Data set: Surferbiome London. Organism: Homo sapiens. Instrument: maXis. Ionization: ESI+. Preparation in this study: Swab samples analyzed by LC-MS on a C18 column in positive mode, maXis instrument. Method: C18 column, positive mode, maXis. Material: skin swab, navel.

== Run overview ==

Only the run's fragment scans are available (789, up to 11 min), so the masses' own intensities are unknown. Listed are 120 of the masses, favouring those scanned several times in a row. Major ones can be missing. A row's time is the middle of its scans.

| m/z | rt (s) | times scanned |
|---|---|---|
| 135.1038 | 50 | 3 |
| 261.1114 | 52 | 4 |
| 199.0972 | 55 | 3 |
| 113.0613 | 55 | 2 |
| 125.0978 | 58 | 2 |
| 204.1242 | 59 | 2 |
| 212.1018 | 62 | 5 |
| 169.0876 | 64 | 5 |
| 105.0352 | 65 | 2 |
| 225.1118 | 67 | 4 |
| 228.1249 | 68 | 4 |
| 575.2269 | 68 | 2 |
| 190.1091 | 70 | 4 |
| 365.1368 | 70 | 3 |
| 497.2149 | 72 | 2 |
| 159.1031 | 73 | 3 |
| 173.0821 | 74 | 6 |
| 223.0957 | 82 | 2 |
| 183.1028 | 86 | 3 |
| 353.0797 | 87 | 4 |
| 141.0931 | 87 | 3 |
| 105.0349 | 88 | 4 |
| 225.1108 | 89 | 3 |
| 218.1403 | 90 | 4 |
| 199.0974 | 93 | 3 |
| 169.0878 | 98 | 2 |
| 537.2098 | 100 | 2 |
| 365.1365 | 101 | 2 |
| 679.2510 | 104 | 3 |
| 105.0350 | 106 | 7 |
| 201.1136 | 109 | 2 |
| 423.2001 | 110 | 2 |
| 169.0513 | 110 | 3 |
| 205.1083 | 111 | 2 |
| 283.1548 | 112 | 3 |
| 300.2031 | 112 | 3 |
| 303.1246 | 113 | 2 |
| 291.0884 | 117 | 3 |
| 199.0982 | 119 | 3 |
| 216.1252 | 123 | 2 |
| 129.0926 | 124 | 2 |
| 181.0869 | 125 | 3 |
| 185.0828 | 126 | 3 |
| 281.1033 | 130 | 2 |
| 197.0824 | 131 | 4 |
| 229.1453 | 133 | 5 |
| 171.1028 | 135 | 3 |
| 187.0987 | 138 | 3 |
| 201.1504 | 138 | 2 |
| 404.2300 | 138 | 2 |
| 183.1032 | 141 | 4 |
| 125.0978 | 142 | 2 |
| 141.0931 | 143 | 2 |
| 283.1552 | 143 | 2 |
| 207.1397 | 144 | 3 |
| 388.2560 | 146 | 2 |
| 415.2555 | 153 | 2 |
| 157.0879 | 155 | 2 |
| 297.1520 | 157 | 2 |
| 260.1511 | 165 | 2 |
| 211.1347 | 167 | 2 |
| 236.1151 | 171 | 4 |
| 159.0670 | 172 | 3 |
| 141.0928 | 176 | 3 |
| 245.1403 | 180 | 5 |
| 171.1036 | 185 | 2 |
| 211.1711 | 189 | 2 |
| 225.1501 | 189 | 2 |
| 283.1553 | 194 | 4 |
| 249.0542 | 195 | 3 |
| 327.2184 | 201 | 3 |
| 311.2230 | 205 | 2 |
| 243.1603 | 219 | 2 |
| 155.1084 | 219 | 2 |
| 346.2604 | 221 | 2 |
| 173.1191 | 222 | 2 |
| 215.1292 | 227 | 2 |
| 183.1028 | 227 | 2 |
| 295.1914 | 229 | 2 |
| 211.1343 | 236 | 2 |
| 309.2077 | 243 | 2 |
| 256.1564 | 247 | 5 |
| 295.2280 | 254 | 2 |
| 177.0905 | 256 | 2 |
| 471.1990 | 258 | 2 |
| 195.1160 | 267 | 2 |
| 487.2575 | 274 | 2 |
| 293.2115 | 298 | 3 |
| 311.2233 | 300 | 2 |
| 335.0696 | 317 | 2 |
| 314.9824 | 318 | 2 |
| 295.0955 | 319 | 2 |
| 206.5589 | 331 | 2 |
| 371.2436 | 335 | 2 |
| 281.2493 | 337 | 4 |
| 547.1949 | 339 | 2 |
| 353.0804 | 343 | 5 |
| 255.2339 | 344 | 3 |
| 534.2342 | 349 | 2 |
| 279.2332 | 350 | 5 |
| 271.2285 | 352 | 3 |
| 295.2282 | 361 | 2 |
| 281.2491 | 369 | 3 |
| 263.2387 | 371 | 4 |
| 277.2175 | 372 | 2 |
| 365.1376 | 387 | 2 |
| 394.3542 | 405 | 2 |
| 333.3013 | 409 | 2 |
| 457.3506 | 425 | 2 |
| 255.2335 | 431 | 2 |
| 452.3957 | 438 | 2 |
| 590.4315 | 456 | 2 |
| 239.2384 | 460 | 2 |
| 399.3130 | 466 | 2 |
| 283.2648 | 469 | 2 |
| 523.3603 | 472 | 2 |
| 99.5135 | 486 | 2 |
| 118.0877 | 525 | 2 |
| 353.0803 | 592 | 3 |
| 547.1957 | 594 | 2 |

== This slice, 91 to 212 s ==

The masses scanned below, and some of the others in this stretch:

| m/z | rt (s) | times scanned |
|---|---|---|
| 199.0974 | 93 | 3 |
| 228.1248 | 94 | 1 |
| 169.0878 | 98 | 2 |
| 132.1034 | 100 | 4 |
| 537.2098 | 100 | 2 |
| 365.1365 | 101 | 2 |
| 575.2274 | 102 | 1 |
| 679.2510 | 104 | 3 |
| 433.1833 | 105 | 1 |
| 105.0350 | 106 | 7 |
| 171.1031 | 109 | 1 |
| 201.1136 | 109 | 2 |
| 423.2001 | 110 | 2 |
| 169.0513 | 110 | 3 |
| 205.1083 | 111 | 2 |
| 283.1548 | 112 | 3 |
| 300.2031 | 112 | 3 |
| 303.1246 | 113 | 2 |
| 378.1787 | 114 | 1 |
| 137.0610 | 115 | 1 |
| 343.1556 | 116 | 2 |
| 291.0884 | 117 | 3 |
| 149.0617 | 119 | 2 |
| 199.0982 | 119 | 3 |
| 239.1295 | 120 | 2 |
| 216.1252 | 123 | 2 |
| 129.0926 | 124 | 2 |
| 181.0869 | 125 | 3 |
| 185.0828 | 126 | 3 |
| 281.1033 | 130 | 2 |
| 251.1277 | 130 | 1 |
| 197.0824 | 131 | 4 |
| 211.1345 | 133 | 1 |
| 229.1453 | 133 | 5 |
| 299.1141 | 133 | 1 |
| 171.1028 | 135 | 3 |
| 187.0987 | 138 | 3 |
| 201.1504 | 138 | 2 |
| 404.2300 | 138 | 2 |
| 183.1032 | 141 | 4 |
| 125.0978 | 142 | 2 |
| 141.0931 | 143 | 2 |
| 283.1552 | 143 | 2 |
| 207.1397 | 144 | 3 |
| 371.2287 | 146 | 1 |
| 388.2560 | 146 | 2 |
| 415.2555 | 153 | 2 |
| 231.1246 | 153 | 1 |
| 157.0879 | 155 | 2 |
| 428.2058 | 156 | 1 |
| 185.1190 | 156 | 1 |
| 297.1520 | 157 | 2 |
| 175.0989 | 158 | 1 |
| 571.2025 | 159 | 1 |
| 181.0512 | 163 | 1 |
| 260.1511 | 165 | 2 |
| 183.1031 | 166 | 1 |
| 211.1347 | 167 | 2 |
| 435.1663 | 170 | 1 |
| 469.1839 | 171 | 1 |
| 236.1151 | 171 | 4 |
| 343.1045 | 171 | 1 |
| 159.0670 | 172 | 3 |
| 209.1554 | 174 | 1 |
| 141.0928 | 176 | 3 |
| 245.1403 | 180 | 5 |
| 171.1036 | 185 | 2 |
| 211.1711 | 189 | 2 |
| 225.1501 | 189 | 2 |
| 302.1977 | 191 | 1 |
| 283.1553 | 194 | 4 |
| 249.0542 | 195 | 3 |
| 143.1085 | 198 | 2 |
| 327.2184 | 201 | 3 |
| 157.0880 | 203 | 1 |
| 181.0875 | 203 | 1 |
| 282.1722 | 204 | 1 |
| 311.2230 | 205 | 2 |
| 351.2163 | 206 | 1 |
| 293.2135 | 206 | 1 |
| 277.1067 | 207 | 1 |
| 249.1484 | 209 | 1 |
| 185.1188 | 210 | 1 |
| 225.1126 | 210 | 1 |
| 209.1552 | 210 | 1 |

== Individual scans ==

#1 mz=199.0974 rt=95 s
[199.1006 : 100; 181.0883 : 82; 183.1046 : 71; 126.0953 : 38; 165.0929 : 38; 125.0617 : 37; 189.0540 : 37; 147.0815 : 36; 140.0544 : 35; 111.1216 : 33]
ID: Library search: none. No formula scored well.

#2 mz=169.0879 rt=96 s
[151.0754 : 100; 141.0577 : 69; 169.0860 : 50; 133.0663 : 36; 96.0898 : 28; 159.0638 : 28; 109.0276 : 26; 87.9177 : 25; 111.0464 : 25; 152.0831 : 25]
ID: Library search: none. No formula scored well. Neutral losses: H2O to 151.0754, 2 H2O to 133.0663.

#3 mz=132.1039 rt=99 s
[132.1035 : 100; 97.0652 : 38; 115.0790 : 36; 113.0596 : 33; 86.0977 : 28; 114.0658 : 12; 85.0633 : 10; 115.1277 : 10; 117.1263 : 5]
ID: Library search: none. No formula scored well. Neutral losses: H2O + NH3 to 97.0652, CH2O2 to 86.0977.

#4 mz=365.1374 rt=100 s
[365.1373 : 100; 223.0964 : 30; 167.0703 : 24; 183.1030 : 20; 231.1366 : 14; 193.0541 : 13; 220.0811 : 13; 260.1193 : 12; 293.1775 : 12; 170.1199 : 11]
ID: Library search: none. No formula scored well. Low-mass fragments fit 167.0703 C9H11O3+.

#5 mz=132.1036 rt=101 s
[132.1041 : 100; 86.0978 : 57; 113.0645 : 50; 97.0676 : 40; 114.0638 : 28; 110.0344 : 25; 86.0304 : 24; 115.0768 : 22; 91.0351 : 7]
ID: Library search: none. No formula scored well. Neutral losses: NH3 to 115.0768, CH2O2 to 86.0978.

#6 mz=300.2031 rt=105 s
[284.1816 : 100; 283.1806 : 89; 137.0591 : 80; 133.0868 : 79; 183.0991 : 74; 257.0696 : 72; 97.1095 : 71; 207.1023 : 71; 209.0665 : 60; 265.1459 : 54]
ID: Tentative composition C12H30NO7+. This spectrum alone may not be enough to confirm it. Some main peaks are unassigned, so the spectrum may be mixed.

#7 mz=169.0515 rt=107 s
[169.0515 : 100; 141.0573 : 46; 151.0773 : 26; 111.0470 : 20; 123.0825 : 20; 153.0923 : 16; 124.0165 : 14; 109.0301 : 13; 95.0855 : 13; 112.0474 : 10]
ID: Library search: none. No formula scored well. Neutral losses: C2H4O2 to 109.0301.

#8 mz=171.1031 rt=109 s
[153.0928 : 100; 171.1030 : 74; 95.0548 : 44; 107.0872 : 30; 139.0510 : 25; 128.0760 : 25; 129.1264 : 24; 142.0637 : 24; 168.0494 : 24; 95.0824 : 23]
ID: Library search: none. No formula scored well. Neutral losses: H2O to 153.0928, CH2O2 + H2O to 107.0872. Low-mass fragments fit 142.0637 C10H8N+.

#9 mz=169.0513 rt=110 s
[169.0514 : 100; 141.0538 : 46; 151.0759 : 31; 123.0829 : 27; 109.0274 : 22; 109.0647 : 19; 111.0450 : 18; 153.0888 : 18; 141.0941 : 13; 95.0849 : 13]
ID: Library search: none. No formula scored well. Low-mass fragments fit 109.0647 C7H9O+.

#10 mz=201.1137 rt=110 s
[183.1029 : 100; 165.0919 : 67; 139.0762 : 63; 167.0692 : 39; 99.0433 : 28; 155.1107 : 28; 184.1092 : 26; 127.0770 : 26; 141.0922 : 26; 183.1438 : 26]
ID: Tentative composition C10H17O4+. A better scan would help confirm this.

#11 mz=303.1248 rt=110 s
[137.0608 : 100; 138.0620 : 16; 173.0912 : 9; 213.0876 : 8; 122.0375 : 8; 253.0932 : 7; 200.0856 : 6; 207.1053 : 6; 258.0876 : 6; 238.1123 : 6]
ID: Tentative composition C17H19O5+. A better scan would help confirm this.

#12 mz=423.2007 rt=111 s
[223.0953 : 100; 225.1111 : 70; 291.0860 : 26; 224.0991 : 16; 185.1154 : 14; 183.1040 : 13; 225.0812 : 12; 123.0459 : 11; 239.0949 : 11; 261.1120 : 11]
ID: Tentative composition C20H32NaO8+. A better scan would help confirm this.
Peak formulas, by exact mass:
  225.1111: C12H17O4+
  223.0953: C12H15O4+
  185.1154: C10H17O3+

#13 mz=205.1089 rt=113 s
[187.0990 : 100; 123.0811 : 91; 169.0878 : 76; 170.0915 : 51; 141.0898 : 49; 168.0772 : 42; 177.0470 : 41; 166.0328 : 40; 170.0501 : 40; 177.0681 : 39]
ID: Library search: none. No formula scored well. Neutral losses: 2 H2O to 169.0878.

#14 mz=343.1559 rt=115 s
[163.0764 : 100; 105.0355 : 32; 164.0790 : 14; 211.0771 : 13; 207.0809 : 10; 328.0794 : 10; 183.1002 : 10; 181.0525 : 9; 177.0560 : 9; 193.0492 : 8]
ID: Tentative composition C20H23O5+.

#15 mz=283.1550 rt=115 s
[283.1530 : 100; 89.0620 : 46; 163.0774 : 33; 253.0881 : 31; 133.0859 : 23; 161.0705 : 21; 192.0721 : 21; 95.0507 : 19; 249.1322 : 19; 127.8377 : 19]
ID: Tentative composition C15H23O5+. This spectrum alone may not be enough to confirm it. Some main peaks are unassigned, so the spectrum may be mixed.

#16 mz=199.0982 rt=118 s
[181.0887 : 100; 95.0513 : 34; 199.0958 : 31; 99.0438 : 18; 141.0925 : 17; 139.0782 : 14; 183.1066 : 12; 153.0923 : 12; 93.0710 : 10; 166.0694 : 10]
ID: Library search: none. No formula scored well. Neutral losses: CH2O2 to 153.0923.

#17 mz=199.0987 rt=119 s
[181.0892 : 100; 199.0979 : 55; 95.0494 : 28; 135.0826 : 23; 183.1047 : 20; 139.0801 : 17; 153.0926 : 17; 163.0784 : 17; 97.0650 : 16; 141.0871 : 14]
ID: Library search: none. No formula scored well. Neutral losses: CH2O2 to 153.0926, CH2O2 + H2O to 135.0826. Low-mass fragments fit 97.0650 C6H9O+, 95.0494 C6H7O+.

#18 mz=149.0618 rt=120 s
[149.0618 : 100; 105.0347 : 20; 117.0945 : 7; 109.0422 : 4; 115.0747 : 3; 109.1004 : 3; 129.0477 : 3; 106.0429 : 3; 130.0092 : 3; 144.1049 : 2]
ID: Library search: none. No formula scored well.

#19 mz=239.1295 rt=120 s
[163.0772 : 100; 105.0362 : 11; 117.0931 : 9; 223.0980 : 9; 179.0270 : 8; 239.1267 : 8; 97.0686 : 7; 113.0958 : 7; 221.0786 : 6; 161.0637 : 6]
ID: Tentative composition C13H19O4+. A better scan would help confirm this. Some main peaks are unassigned, so the spectrum may be mixed.

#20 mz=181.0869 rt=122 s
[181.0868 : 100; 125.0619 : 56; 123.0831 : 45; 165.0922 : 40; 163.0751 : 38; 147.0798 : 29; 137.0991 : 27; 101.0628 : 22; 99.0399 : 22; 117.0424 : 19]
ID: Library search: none. No formula scored well. Neutral losses: H2O to 163.0751.

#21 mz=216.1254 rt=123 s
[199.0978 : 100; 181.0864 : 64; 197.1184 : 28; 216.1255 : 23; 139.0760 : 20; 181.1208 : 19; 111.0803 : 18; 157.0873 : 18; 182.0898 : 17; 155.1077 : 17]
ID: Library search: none. No formula scored well. Neutral losses: NH3 to 199.0978, H2O + NH3 to 181.0864.

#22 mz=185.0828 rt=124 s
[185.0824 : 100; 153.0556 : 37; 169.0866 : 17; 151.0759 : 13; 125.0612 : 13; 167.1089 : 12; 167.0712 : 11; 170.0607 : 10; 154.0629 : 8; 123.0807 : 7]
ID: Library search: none. No formula scored well. Neutral losses: H2O to 167.0712, CH4O to 153.0556, C2H4O2 to 125.0612. Low-mass fragments fit 123.0807 C8H11O+.

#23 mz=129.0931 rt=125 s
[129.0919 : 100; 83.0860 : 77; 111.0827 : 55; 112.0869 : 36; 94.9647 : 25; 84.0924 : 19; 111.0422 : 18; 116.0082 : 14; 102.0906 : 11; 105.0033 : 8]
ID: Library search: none. No formula scored well. Neutral losses: H2O to 111.0827, CH2O2 to 83.0860. Low-mass fragments fit 83.0860 C6H11+.

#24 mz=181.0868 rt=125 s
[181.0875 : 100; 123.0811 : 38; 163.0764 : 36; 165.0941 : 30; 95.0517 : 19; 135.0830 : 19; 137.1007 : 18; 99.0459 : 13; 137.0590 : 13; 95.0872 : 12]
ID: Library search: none. No formula scored well. Neutral losses: H2O to 163.0764.

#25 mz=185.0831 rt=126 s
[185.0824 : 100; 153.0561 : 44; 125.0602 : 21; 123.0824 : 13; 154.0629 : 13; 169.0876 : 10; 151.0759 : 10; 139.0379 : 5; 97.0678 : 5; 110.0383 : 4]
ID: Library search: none. No formula scored well. Neutral losses: CH4O to 153.0561, C2H4O2 to 125.0602. Low-mass fragments fit 125.0602 C7H9O2+.

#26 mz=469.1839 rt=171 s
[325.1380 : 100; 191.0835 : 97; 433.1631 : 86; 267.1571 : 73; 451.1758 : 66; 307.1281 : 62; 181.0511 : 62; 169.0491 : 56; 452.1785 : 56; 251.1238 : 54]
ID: Tentative composition C24H30NaO8+.
Peak formulas, by exact mass:
  452.1785: C24H29NaO7+•
  325.1380: C18H22NaO4+
  307.1281: C18H20NaO3+
  251.1238: C12H20NaO4+
  169.0491: C8H9O4+

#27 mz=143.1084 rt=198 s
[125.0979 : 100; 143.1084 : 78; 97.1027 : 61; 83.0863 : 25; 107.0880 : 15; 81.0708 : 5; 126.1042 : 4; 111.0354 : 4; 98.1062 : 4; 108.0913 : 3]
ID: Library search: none. No formula scored well. Neutral losses: H2O to 125.0979, CH2O2 to 97.1027, C2H4O2 to 83.0863.

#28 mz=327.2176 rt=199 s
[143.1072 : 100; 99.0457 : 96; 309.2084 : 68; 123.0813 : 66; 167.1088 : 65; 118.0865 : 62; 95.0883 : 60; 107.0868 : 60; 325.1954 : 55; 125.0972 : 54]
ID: Tentative composition C18H31O5+.

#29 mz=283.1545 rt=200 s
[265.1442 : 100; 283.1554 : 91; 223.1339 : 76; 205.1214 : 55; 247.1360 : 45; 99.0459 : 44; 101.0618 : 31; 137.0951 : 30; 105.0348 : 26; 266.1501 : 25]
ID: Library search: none. Ranked ion formulas (unconfirmed): C16H19N4O+ 0.11. Neutral losses: C6H10O4 to 137.0951.

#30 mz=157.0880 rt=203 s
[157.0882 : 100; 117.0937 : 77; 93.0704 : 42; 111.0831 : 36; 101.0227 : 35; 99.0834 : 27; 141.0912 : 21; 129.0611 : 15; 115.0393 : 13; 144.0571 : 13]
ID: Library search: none. No formula scored well. Neutral losses: C3H6 to 115.0393, CH2O2 + H2O to 93.0704. Low-mass fragments fit 141.0912 C8H13O2+, 115.0393 C5H7O3+, 93.0704 C7H9+.

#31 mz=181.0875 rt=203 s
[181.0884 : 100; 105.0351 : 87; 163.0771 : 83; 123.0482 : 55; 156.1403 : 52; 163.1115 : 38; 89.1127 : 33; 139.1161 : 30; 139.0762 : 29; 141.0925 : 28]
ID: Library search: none. No formula scored well. Neutral losses: H2O to 163.0771, C2H2O to 139.0762.

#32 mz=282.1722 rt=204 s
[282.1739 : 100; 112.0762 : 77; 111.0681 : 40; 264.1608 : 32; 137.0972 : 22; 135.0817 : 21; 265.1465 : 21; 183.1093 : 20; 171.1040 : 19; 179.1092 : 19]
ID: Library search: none. No formula scored well. Neutral losses: H2O to 264.1608. Low-mass fragments fit 112.0762 C6H10NO+.

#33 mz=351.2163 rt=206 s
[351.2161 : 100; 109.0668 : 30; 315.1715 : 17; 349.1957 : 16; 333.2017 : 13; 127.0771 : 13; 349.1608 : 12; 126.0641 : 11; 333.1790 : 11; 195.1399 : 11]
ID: Tentative composition C20H31O5+.

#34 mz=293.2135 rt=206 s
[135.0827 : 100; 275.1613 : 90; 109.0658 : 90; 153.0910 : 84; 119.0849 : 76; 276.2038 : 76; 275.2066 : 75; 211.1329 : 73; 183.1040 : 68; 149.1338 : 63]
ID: Tentative composition C18H29O3+. A better scan would help confirm this. Some main peaks are unassigned, so the spectrum may be mixed.

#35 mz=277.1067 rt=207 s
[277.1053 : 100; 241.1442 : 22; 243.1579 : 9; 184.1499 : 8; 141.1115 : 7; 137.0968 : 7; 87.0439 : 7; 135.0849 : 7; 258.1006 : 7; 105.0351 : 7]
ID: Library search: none. No formula scored well. Low-mass fragments fit 87.0439 C4H7O2+.

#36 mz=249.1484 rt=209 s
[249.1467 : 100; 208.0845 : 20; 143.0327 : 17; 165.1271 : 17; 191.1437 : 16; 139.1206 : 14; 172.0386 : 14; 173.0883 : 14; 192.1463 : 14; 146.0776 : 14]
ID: Tentative composition C15H21O3+. Some main peaks are unassigned, so the spectrum may be mixed.

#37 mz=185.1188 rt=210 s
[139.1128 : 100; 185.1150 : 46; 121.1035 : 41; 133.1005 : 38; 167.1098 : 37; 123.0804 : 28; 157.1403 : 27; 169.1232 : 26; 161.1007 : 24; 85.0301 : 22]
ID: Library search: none. No formula scored well. Neutral losses: CH2O2 to 139.1128. Low-mass fragments fit 133.1005 C10H13+, 123.0804 C8H11O+.

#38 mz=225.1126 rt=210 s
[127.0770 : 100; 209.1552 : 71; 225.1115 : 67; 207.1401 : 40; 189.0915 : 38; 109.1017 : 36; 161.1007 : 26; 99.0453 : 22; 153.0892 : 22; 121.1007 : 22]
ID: Tentative composition C12H17O4+. A better scan would help confirm this. Some main peaks are unassigned, so the spectrum may be mixed.

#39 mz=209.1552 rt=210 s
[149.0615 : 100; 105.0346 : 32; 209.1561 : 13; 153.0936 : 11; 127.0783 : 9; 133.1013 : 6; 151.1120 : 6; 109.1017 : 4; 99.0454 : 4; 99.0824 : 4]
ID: The ion is C13H21O2+. A better scan would help confirm this. Some main peaks are unassigned, so the spectrum may be mixed.

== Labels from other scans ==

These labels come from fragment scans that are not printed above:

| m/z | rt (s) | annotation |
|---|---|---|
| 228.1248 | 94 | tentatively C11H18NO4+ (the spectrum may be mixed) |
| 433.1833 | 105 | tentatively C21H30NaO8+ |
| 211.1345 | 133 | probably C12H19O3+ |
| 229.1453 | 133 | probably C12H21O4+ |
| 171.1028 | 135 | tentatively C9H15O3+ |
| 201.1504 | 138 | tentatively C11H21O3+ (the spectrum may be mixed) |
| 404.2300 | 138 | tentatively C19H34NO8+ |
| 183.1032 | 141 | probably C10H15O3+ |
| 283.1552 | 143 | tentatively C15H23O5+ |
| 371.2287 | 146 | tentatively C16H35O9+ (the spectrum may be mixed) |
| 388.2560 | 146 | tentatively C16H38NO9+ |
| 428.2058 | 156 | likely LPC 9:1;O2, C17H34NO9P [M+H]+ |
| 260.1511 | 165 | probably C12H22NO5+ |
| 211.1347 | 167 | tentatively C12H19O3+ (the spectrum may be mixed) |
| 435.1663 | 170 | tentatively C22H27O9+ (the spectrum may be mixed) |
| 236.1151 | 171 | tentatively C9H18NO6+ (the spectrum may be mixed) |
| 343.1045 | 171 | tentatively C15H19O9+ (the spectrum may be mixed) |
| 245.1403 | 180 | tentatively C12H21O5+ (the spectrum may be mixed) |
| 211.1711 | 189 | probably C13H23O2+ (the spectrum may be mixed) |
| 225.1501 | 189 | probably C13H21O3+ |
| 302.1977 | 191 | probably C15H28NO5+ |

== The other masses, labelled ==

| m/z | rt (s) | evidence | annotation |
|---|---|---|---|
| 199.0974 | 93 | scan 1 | unassigned |
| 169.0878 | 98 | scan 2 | unassigned |
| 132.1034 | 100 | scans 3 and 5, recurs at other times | unassigned (perhaps background, or a peak's tail) |
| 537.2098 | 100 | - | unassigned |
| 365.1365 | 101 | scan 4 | unassigned |
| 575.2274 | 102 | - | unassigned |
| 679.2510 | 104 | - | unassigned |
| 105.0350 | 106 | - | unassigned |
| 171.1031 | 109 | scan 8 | unassigned |
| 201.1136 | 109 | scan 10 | tentatively C10H17O4+ |
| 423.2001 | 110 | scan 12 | tentatively C20H32NaO8+ |
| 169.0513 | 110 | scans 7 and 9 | unassigned |
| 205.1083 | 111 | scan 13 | unassigned |
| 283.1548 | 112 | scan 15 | tentatively C15H23O5+ (the spectrum may be mixed) |
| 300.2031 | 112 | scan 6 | tentatively C12H30NO7+ (the spectrum may be mixed) |
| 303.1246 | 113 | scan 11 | tentatively C17H19O5+ |
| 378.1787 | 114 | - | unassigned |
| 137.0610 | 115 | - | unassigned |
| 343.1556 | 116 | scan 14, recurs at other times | tentatively C20H23O5+ (perhaps background, or a peak's tail) |
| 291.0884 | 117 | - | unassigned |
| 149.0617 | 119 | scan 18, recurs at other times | unassigned (perhaps background, or a peak's tail) |
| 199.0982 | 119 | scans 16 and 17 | unassigned |
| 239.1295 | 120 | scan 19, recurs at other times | tentatively C13H19O4+ (the spectrum may be mixed) (perhaps background, or a peak's tail) |
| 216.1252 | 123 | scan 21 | unassigned |
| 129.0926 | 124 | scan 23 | unassigned |
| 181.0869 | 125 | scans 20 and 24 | unassigned |
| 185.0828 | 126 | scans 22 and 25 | unassigned |
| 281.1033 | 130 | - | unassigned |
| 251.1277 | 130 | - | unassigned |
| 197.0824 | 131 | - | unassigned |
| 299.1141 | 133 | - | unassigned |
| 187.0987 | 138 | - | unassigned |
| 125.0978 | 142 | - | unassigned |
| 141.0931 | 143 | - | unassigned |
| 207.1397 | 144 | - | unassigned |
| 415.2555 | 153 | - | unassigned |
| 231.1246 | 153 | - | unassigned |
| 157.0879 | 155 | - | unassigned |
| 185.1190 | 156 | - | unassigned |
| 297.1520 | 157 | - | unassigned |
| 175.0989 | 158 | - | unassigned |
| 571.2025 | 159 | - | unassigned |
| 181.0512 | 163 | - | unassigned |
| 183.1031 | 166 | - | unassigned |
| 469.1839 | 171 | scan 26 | tentatively C24H30NaO8+ |
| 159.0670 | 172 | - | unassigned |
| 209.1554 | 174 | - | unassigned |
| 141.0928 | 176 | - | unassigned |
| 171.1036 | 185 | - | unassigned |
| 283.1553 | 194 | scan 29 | unassigned |
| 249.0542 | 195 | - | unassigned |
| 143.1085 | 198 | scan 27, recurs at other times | unassigned (perhaps background, or a peak's tail) |
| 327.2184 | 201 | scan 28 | tentatively C18H31O5+ |
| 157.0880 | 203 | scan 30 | unassigned |
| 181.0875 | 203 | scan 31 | unassigned |
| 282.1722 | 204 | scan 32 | unassigned |
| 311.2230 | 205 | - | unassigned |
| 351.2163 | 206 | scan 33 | tentatively C20H31O5+ |
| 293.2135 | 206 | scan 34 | tentatively C18H29O3+ (the spectrum may be mixed) |
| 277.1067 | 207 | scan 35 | unassigned |
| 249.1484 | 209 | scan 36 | tentatively C15H21O3+ (the spectrum may be mixed) |
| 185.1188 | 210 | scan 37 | unassigned |
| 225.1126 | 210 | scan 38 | tentatively C12H17O4+ (the spectrum may be mixed) |
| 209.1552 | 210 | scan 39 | probably C13H21O2+ (the spectrum may be mixed) |